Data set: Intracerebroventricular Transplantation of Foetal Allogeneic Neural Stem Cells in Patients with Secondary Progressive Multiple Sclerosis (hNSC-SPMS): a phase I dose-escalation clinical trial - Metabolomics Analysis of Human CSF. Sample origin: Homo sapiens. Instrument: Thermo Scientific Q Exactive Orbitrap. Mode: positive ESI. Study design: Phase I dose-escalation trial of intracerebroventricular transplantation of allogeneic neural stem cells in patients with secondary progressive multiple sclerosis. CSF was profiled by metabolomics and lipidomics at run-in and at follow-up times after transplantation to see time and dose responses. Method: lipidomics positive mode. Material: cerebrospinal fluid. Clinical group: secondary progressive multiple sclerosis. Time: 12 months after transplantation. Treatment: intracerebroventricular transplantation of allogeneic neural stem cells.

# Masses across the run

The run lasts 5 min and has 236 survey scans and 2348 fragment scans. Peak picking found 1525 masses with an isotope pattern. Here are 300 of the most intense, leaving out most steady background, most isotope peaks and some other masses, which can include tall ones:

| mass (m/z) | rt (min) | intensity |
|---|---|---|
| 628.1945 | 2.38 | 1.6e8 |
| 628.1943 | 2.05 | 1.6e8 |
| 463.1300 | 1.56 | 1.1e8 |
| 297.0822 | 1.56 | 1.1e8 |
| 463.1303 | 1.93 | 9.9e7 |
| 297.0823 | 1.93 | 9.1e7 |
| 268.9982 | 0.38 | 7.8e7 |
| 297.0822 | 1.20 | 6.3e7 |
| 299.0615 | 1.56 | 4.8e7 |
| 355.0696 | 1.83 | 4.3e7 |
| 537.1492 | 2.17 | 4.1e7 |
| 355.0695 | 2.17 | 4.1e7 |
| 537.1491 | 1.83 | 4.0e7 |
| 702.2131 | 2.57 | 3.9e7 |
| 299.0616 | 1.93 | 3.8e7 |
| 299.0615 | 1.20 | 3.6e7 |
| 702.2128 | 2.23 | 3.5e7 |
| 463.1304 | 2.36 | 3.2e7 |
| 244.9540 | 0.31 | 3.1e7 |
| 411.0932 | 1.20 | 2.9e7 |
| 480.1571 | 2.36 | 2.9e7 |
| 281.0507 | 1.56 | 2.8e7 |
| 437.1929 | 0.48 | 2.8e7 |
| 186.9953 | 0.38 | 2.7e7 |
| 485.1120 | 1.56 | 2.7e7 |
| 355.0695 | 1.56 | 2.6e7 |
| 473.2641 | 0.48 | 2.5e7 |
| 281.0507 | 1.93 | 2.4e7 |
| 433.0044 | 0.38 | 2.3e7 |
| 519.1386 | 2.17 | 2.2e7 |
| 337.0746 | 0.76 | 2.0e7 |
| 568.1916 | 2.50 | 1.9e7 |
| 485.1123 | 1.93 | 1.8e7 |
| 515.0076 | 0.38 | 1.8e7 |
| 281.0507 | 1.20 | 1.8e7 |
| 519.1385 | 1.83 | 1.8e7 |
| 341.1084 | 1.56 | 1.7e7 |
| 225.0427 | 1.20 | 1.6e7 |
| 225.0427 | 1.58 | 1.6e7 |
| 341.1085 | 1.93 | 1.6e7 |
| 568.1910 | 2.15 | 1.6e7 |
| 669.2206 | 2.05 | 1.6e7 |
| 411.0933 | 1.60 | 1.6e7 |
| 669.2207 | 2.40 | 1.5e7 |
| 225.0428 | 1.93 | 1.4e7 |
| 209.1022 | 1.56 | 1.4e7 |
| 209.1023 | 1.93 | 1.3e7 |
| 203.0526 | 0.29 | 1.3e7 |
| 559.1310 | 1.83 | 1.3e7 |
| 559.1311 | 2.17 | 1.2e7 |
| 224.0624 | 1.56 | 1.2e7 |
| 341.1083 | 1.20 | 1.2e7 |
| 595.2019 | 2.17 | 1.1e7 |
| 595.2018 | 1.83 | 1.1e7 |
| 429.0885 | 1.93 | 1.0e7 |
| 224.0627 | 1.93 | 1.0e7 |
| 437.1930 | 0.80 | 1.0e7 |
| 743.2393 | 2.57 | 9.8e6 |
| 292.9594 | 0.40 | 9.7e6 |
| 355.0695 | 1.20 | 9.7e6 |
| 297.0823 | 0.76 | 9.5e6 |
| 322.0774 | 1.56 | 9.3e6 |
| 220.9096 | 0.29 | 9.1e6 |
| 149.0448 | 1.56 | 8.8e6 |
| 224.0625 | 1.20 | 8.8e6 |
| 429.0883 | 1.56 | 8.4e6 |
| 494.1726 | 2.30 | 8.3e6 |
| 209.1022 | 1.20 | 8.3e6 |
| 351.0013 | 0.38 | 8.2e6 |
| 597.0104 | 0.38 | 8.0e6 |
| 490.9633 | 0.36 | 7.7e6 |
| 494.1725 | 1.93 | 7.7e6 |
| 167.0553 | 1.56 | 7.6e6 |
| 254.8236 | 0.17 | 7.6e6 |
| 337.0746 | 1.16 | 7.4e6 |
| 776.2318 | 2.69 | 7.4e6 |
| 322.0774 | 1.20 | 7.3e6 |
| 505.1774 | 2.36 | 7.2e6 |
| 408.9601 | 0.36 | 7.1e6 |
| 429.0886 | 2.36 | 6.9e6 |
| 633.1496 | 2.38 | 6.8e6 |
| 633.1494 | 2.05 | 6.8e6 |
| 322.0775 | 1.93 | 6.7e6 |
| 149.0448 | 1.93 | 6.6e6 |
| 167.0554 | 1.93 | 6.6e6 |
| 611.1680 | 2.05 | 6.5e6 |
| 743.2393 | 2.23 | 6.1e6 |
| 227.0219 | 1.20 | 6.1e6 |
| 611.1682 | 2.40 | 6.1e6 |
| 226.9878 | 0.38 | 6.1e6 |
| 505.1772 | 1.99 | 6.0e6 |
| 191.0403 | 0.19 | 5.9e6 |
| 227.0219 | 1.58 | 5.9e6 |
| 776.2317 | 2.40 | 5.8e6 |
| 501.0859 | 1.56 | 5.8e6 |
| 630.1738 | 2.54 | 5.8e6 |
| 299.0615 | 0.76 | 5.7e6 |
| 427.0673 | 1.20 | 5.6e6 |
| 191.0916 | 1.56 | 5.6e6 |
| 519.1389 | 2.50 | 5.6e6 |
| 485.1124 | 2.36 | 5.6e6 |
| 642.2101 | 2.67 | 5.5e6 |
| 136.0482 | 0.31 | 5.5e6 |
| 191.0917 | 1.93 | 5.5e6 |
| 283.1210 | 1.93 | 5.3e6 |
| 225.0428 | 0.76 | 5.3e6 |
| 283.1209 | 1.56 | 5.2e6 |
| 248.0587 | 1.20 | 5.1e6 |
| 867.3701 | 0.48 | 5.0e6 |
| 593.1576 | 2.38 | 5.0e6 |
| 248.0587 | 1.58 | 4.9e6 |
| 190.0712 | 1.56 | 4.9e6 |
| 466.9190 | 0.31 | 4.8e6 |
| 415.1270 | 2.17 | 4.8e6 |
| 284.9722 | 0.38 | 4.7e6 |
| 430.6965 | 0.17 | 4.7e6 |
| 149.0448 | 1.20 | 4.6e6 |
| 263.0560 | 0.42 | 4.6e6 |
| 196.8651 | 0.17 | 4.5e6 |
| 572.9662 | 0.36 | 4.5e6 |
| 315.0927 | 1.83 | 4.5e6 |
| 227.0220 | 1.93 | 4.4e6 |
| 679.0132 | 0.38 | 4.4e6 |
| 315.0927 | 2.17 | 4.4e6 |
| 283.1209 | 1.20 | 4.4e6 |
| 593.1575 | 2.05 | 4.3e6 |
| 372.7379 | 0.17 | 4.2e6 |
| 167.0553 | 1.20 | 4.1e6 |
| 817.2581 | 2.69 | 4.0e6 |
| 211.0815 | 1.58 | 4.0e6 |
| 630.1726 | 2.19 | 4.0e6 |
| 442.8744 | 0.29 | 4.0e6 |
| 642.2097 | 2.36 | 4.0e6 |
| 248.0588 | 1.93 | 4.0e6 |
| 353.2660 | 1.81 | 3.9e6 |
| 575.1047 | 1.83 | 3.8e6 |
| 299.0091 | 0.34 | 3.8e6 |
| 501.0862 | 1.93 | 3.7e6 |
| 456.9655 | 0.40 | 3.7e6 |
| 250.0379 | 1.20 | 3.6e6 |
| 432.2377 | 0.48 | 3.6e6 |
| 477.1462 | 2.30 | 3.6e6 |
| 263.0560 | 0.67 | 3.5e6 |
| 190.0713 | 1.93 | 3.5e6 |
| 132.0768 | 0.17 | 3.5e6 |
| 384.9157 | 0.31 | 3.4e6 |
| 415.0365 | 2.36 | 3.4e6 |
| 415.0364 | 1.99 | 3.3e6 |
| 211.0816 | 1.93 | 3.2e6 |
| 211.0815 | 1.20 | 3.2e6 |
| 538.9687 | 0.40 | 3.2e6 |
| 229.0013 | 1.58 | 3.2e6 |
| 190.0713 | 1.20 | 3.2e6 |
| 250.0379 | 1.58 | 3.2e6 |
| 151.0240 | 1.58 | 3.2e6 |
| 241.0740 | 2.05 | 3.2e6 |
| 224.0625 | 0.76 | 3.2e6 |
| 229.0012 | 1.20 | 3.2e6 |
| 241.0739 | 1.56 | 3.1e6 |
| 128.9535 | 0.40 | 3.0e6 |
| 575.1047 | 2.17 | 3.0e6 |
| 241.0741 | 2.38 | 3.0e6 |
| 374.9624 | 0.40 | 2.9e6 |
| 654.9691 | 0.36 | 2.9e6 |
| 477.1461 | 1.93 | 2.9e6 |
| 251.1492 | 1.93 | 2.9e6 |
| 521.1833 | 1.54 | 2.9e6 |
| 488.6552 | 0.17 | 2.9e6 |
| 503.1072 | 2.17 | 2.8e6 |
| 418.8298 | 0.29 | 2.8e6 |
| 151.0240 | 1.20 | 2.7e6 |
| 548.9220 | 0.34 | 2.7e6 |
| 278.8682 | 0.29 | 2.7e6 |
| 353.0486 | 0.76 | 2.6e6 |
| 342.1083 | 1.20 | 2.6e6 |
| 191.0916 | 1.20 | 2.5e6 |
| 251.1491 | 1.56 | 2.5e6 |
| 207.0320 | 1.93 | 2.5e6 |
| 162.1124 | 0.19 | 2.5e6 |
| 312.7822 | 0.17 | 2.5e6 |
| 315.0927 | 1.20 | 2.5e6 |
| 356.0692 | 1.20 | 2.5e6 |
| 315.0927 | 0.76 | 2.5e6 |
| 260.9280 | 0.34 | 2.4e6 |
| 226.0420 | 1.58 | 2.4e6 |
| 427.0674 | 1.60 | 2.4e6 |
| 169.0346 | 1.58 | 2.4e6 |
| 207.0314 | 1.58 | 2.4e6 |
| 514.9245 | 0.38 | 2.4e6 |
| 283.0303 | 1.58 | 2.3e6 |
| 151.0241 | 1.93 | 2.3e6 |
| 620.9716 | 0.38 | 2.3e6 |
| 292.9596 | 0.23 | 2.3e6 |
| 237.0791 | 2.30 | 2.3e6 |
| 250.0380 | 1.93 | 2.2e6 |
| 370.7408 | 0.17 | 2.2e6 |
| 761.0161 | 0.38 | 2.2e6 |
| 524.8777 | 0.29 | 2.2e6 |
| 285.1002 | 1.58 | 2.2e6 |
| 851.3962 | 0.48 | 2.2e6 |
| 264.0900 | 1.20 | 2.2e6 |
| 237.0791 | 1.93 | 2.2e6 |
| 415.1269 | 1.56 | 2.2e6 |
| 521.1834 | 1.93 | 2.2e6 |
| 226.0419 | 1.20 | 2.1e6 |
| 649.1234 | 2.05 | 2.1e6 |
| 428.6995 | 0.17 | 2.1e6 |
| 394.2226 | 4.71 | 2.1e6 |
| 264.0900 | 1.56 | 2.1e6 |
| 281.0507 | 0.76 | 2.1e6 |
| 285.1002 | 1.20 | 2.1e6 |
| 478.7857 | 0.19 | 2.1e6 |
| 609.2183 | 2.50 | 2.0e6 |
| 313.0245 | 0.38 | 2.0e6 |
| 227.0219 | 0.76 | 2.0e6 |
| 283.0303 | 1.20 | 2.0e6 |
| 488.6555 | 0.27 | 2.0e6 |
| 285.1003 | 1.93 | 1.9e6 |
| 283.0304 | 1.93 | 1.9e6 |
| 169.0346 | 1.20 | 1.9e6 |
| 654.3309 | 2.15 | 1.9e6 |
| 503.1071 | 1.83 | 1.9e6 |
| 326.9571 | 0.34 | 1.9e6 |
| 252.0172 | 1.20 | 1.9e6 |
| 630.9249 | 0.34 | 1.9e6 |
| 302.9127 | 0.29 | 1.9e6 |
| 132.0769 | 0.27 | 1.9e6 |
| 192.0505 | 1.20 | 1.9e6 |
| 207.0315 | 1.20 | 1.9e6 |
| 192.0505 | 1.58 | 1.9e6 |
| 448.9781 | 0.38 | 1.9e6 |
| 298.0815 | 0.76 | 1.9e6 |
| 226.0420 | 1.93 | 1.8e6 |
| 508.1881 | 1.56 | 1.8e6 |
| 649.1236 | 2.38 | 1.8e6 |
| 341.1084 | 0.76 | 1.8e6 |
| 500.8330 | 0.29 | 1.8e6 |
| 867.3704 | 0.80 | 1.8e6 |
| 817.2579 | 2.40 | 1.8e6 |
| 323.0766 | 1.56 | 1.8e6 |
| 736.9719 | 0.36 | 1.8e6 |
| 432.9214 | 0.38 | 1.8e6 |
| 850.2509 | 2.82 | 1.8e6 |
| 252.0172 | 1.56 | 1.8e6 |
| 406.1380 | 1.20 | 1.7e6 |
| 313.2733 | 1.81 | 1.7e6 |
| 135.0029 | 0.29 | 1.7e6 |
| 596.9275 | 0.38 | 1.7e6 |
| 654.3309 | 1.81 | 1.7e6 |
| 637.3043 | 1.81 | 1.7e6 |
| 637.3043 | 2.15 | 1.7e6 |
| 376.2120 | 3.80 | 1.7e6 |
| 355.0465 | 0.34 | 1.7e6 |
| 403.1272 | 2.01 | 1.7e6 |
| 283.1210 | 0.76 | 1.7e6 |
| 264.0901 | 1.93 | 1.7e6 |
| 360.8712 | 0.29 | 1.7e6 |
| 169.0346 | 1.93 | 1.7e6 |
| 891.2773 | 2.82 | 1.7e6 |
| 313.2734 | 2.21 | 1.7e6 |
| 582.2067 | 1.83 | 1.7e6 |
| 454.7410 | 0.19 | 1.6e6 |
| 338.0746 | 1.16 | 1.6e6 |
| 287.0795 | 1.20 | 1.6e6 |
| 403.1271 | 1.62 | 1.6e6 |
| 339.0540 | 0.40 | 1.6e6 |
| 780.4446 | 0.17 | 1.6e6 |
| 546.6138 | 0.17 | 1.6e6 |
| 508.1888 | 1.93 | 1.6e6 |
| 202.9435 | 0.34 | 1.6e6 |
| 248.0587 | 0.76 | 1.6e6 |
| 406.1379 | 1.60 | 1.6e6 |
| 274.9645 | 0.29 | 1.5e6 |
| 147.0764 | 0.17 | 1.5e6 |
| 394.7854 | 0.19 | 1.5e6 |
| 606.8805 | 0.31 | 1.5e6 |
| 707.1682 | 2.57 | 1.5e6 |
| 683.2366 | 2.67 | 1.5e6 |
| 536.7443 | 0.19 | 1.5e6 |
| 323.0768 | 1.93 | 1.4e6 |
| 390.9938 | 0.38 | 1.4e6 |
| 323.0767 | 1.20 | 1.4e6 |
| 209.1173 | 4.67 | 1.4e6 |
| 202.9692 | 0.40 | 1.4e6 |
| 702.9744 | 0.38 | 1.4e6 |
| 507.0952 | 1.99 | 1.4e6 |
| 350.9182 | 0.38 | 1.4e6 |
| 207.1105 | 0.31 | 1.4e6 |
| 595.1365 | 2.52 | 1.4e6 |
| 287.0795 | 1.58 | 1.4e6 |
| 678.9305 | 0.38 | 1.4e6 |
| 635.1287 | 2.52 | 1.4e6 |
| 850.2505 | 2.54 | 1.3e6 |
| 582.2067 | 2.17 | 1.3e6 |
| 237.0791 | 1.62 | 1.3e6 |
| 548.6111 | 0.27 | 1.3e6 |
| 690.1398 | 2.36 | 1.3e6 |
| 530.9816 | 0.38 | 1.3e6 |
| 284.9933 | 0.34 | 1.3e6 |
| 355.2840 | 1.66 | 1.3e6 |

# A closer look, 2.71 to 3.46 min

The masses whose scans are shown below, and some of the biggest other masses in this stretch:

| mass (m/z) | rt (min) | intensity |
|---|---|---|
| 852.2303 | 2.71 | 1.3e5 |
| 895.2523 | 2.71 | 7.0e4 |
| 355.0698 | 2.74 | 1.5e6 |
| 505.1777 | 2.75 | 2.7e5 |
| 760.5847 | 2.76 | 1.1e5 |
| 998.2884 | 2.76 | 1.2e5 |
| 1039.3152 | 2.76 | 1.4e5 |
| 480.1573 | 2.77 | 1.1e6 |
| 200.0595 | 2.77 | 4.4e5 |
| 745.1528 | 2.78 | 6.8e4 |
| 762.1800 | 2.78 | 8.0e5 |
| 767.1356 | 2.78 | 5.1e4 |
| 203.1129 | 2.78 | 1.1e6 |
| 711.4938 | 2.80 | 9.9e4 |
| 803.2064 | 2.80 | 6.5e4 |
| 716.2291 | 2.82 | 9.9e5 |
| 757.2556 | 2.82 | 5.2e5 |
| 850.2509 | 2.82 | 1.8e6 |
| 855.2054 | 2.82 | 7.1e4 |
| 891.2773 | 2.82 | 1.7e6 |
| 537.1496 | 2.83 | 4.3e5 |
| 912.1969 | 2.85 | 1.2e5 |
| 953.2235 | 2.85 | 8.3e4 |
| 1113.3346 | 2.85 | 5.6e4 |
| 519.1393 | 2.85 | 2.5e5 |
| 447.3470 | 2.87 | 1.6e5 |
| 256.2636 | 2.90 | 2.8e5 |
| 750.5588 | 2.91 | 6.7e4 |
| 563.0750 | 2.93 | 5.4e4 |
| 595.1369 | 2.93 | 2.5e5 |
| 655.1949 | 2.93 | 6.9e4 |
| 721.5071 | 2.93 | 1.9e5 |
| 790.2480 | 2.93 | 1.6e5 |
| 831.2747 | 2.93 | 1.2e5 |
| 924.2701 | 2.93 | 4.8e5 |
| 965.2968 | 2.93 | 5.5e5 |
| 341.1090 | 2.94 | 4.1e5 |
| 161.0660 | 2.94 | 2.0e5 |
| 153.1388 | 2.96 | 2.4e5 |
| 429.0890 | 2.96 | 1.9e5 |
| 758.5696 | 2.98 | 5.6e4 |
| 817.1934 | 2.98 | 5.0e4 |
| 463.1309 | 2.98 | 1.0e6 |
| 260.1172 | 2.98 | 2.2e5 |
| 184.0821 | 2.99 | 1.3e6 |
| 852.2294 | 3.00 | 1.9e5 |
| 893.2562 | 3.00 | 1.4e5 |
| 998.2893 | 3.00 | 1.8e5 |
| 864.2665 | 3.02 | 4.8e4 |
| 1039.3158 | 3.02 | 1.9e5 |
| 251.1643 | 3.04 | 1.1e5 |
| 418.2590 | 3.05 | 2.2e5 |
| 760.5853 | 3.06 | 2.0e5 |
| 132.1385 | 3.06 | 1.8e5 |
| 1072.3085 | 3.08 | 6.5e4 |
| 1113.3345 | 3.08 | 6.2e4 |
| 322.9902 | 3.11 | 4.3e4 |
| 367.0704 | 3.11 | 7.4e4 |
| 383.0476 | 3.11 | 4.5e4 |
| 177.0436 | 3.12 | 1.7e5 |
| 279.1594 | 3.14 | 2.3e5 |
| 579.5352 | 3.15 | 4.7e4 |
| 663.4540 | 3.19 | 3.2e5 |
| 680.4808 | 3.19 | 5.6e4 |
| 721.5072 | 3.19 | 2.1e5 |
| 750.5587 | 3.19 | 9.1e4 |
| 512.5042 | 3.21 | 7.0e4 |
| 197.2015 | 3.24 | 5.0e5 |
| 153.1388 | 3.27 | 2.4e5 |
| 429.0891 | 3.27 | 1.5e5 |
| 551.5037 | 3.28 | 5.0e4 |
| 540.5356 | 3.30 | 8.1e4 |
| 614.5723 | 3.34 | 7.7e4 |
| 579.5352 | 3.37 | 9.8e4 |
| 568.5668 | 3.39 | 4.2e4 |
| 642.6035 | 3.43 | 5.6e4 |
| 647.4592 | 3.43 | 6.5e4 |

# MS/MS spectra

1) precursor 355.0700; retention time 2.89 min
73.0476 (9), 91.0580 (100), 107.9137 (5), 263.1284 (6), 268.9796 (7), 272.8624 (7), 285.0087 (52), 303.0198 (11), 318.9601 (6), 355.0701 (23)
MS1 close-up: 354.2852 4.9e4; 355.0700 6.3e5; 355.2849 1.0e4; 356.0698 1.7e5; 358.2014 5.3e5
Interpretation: Reads as siloxane background ion. Estimated probability 0.95.

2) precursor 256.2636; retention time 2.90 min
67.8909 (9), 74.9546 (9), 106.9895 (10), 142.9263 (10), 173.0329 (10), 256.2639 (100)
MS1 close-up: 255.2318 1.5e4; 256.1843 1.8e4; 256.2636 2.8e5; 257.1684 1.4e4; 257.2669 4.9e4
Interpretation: Tentative composition C16H34NO+.

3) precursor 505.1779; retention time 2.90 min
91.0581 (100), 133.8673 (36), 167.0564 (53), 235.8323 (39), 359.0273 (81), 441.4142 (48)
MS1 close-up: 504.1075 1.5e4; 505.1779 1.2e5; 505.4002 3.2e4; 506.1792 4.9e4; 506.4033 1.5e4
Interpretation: Reads as siloxane background ion. Estimated probability 0.95.

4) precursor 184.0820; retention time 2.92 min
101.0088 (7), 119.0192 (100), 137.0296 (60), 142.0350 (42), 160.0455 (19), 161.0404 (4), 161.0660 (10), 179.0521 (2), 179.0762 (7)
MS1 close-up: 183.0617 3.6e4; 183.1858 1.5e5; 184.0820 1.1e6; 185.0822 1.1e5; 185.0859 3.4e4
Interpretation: Reads as magnesium adduct ion (MgC7H14NO3+). Estimated probability 0.67.

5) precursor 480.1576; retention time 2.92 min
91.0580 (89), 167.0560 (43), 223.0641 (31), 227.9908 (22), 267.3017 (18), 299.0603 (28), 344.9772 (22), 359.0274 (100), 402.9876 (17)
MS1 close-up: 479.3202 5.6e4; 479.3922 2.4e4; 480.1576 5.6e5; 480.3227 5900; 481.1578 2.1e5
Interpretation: Reads as siloxane background ion. Estimated probability 0.95.

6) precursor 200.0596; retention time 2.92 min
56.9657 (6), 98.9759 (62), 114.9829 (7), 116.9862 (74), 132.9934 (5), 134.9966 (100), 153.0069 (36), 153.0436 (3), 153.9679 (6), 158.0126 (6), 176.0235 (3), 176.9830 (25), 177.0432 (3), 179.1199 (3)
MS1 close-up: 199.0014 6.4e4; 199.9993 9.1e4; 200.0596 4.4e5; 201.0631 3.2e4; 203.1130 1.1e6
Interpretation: Reads as calcium adduct ion (CaC8H13N2Na+). Estimated probability 0.68.

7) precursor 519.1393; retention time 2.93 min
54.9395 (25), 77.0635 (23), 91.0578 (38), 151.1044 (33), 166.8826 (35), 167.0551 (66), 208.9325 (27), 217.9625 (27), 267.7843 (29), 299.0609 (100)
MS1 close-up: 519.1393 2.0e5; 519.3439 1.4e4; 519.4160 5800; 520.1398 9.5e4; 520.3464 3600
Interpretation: Reads as siloxane background ion. A better scan would help confirm this. Estimated probability 0.93.

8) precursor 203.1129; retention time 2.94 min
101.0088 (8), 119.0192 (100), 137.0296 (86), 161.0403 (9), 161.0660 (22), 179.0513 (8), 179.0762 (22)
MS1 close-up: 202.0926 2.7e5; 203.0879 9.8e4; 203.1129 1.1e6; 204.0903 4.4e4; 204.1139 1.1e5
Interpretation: Reads as magnesium adduct ion (MgC8H19O4+). Estimated probability 0.80.

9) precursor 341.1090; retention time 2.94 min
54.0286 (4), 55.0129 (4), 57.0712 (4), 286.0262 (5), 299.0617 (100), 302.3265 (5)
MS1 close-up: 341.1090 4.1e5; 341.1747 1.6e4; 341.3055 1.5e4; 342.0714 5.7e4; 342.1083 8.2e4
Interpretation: Reads as siloxane background ion. A better scan would help confirm this. Estimated probability 0.93.

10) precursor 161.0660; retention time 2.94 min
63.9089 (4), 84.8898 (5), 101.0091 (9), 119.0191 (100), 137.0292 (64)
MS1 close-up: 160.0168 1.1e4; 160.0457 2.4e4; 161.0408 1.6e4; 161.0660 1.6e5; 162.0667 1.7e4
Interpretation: Reads as magnesium adduct ion (MgC5H13O4+). A better scan would help confirm this. Estimated probability 0.79.

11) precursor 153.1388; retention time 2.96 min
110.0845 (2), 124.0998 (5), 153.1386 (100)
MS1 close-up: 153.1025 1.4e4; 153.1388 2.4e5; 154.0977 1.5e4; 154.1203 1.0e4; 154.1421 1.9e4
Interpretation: Composition C9H17N2+; not identified further. Estimated probability 1.00.

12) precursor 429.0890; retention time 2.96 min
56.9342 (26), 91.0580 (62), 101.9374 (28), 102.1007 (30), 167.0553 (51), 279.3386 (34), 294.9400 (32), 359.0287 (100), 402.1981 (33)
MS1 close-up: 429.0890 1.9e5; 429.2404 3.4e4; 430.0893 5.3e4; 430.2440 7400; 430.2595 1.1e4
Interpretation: Reads as siloxane background ion. A better scan would help confirm this. Estimated probability 0.93.

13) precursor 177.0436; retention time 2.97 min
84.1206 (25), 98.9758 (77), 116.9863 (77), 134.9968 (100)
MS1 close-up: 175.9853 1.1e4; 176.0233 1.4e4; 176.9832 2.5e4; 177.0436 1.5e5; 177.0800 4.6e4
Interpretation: Reads as calcium adduct ion (CaC5H13O4+). Estimated probability 0.96.

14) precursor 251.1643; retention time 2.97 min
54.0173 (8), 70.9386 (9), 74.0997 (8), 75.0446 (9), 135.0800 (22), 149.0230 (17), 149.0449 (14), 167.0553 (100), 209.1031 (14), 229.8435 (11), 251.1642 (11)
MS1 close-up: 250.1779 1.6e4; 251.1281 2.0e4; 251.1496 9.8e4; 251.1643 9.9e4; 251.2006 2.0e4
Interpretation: Tentative composition C15H23O3+. This spectrum alone may not be enough to confirm it. Much of the strong signal is not assigned to this ion. The spectrum may be mixed.

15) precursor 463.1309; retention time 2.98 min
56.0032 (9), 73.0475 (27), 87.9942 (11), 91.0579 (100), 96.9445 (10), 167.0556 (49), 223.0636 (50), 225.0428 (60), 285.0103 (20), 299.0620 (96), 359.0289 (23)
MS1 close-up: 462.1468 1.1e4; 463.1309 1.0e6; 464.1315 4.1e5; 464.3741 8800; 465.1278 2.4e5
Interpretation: Reads as siloxane background ion. Estimated probability 0.90.

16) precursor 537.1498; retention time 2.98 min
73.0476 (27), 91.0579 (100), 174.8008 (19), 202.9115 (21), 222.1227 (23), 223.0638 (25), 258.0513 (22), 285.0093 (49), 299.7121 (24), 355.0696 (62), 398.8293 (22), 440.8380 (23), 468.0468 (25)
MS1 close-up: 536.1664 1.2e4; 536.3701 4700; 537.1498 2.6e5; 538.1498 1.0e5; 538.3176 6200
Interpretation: Reads as siloxane background ion. A better scan would help confirm this. Estimated probability 0.93.

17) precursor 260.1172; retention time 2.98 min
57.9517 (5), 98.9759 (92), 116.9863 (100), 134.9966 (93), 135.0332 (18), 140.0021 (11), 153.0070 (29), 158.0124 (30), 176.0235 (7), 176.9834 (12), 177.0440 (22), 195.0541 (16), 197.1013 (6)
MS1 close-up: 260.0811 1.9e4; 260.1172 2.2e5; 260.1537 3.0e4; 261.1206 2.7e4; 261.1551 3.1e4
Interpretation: Reads as calcium adduct ion (CaC10H22NO4+). Estimated probability 0.93.

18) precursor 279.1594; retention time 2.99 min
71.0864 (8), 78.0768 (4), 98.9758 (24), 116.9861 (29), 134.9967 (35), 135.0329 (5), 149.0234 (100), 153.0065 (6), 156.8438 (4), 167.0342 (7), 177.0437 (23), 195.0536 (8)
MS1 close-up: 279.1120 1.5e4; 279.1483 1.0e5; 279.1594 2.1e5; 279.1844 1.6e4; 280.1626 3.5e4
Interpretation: [M+H]+ of C16H22O4; best candidate, uncertain: MEHP, CCCCC(CC)COC(=O)c1ccccc1C(=O)O. Much of the strong signal is not assigned to this ion.

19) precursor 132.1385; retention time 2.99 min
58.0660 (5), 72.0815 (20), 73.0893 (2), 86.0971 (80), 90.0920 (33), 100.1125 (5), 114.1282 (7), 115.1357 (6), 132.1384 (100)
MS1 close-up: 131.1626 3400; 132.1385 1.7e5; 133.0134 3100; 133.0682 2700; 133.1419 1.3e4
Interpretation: Composition C7H18NO+; not identified further. Estimated probability 1.00. Likely class: Organonitrogen compounds.
Assigned peaks: 132.1384 = C7H18NO+ (precursor) | 114.1282 = C7H16N+ | 100.1125 = C6H14N+ | 90.0920 = C4H12NO+ | 86.0971 = C5H12N+ | 72.0815 = C4H10N+ | 58.0660 = C3H8N+

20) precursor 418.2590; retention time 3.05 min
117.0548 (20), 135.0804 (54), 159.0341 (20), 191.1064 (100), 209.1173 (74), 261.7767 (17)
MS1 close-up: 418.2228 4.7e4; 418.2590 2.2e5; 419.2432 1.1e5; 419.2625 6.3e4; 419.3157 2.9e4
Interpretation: Ion C24H36NO5+, likely [M+NH4]+ of C24H32O5; structure open. Estimated probability 0.97. Likely class: Benzene and substituted derivatives.
Assigned peaks: 209.1173 = C12H17O3+ | 191.1064 = C12H15O2+ | 135.0804 = C9H11O+ | 117.0548 = C5H9O3+
Candidates for C24H32O5 [M+NH4]+, with the chance of each: 27% CCCOCC(O)COc1ccc(C(C)(C)c2ccc(OCC3CO3)cc2)cc1 | 16% CC(C)OCC(O)COc1ccc(C(C)(C)c2ccc(OCC3CO3)cc2)cc1 (in silico) | 57% not listed

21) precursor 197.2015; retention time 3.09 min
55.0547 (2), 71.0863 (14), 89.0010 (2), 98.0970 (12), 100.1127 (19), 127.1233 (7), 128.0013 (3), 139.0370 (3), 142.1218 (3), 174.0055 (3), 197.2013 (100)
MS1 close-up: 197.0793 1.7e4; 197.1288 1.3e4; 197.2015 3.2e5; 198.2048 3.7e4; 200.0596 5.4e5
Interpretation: Composition C12H25N2+; not identified further. Estimated probability 0.99.
Assigned peaks: 197.2013 = C12H25N2+ (precursor) | 127.1233 = C7H15N2+ | 100.1127 = C6H14N+ | 98.0970 = C6H12N+ | 71.0863 = C5H11+ | 55.0547 = C4H7+

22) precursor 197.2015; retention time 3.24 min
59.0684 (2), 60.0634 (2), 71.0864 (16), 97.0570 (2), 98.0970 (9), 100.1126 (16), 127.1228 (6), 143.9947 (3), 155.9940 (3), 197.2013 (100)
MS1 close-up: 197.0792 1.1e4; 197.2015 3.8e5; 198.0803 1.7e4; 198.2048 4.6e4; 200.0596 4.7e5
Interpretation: Composition C12H25N2+; not identified further. Estimated probability 0.99.
Assigned peaks: 197.2013 = C12H25N2+ (precursor) | 127.1228 = C7H15N2+ | 100.1126 = C6H14N+ | 98.0970 = C6H12N+ | 71.0864 = C5H11+

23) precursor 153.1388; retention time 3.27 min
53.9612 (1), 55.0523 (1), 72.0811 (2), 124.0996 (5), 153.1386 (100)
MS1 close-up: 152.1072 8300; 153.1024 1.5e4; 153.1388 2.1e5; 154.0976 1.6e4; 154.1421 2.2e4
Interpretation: Composition C9H17N2+; not identified further. Estimated probability 0.97.
Assigned peaks: 153.1386 = C9H17N2+ (precursor) | 72.0811 = C4H10N+

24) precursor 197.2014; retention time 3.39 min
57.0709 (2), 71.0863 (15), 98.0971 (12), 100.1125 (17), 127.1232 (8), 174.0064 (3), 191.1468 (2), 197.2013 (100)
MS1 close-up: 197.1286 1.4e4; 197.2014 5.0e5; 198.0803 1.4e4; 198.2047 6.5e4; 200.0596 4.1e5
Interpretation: Composition C12H25N2+; not identified further. Estimated probability 0.99.
Assigned peaks: 197.2013 = C12H25N2+ (precursor) | 127.1232 = C7H15N2+ | 100.1125 = C6H14N+ | 98.0971 = C6H12N+ | 71.0863 = C5H11+ | 57.0709 = C4H9+

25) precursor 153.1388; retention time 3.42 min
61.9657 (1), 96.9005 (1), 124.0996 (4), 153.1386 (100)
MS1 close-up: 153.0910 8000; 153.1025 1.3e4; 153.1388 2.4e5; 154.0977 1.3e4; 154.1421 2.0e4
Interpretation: Composition C9H17N2+; not identified further. Estimated probability 0.93.

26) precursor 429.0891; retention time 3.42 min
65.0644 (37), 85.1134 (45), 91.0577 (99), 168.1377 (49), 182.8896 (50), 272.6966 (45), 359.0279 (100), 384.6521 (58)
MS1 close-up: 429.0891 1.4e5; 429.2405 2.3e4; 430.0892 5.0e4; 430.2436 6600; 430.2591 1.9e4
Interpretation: Reads as siloxane background ion. A better scan would help confirm this. Estimated probability 0.93.

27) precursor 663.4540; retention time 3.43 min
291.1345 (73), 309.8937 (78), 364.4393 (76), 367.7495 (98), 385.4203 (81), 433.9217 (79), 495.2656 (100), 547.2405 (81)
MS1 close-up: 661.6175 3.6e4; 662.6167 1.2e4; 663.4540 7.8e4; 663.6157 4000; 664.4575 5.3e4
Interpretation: Composition C42H64O4P+; not identified further. A better scan would help confirm this. Much of the strong signal is not assigned to this ion.

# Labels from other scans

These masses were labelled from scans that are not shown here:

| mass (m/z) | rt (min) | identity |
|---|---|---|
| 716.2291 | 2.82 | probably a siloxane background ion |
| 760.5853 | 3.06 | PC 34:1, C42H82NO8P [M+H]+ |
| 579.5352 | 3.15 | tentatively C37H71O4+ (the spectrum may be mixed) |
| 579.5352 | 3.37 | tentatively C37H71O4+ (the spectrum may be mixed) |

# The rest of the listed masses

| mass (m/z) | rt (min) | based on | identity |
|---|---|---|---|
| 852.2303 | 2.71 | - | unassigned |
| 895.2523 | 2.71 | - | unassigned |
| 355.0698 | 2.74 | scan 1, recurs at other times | probably a siloxane background ion (perhaps background, or a peak's tail) |
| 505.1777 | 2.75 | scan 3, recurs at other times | probably a siloxane background ion (perhaps background, or a peak's tail) |
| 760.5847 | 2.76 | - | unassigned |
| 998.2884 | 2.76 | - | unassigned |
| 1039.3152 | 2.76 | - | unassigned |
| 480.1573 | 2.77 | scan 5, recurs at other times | probably a siloxane background ion (perhaps background, or a peak's tail) |
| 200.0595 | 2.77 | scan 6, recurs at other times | probably a calcium adduct ion (perhaps background, or a peak's tail) |
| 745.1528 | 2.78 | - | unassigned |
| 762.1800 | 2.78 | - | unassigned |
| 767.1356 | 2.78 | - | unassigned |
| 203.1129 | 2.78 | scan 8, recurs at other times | probably a magnesium adduct ion (perhaps background, or a peak's tail) |
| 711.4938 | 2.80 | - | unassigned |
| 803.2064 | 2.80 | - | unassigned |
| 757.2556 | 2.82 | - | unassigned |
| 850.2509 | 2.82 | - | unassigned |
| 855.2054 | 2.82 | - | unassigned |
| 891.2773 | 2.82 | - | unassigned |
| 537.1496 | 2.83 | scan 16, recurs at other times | probably a siloxane background ion (perhaps background, or a peak's tail) |
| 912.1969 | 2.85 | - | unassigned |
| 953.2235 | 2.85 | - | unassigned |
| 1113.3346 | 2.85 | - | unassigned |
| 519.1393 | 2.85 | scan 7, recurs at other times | probably a siloxane background ion (perhaps background, or a peak's tail) |
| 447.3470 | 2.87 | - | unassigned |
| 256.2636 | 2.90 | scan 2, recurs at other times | tentatively C16H34NO+ (perhaps background, or a peak's tail) |
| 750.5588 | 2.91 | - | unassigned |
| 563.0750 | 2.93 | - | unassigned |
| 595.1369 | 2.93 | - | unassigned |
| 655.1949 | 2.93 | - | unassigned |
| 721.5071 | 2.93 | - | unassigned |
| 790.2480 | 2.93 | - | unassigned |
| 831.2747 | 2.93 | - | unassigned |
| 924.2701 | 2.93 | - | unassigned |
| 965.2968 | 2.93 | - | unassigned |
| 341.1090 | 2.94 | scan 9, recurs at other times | probably a siloxane background ion (perhaps background, or a peak's tail) |
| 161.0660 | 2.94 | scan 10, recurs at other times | probably a magnesium adduct ion (perhaps background, or a peak's tail) |
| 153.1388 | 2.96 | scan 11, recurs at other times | C9H17N2+ (perhaps background, or a peak's tail) |
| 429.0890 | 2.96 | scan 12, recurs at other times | probably a siloxane background ion (perhaps background, or a peak's tail) |
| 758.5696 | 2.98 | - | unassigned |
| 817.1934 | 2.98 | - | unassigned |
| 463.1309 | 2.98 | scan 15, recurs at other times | probably a siloxane background ion (perhaps background, or a peak's tail) |
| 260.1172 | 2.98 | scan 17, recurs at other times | probably a calcium adduct ion (perhaps background, or a peak's tail) |
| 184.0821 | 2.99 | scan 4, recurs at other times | probably a magnesium adduct ion (perhaps background, or a peak's tail) |
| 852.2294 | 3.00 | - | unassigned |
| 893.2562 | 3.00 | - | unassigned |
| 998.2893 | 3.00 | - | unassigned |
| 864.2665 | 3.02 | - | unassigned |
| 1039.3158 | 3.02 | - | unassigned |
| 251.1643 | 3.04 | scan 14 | tentatively C15H23O3+ (the spectrum may be mixed) |
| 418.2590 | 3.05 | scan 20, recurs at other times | probably C24H32O5 [M+NH4]+ (perhaps background, or a peak's tail) |
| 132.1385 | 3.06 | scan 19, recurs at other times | C7H18NO+ (perhaps background, or a peak's tail) |
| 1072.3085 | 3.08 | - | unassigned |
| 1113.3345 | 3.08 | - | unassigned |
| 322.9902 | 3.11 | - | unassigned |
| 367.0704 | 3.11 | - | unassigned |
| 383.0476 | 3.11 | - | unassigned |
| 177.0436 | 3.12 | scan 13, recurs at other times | probably a calcium adduct ion (perhaps background, or a peak's tail) |
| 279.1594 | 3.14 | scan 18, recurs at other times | tentatively MEHP, C16H22O4 [M+H]+ (the spectrum may be mixed), usually a lab contaminant (perhaps background, or a peak's tail) |
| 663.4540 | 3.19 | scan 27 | probably C42H64O4P+ (the spectrum may be mixed) |
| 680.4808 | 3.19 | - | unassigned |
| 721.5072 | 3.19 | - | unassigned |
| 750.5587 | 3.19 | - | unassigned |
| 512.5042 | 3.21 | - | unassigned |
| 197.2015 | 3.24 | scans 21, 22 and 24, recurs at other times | C12H25N2+ (perhaps background, or a peak's tail) |
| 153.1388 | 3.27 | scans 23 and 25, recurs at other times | C9H17N2+ (perhaps background, or a peak's tail) |
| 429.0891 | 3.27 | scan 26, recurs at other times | probably a siloxane background ion (perhaps background, or a peak's tail) |
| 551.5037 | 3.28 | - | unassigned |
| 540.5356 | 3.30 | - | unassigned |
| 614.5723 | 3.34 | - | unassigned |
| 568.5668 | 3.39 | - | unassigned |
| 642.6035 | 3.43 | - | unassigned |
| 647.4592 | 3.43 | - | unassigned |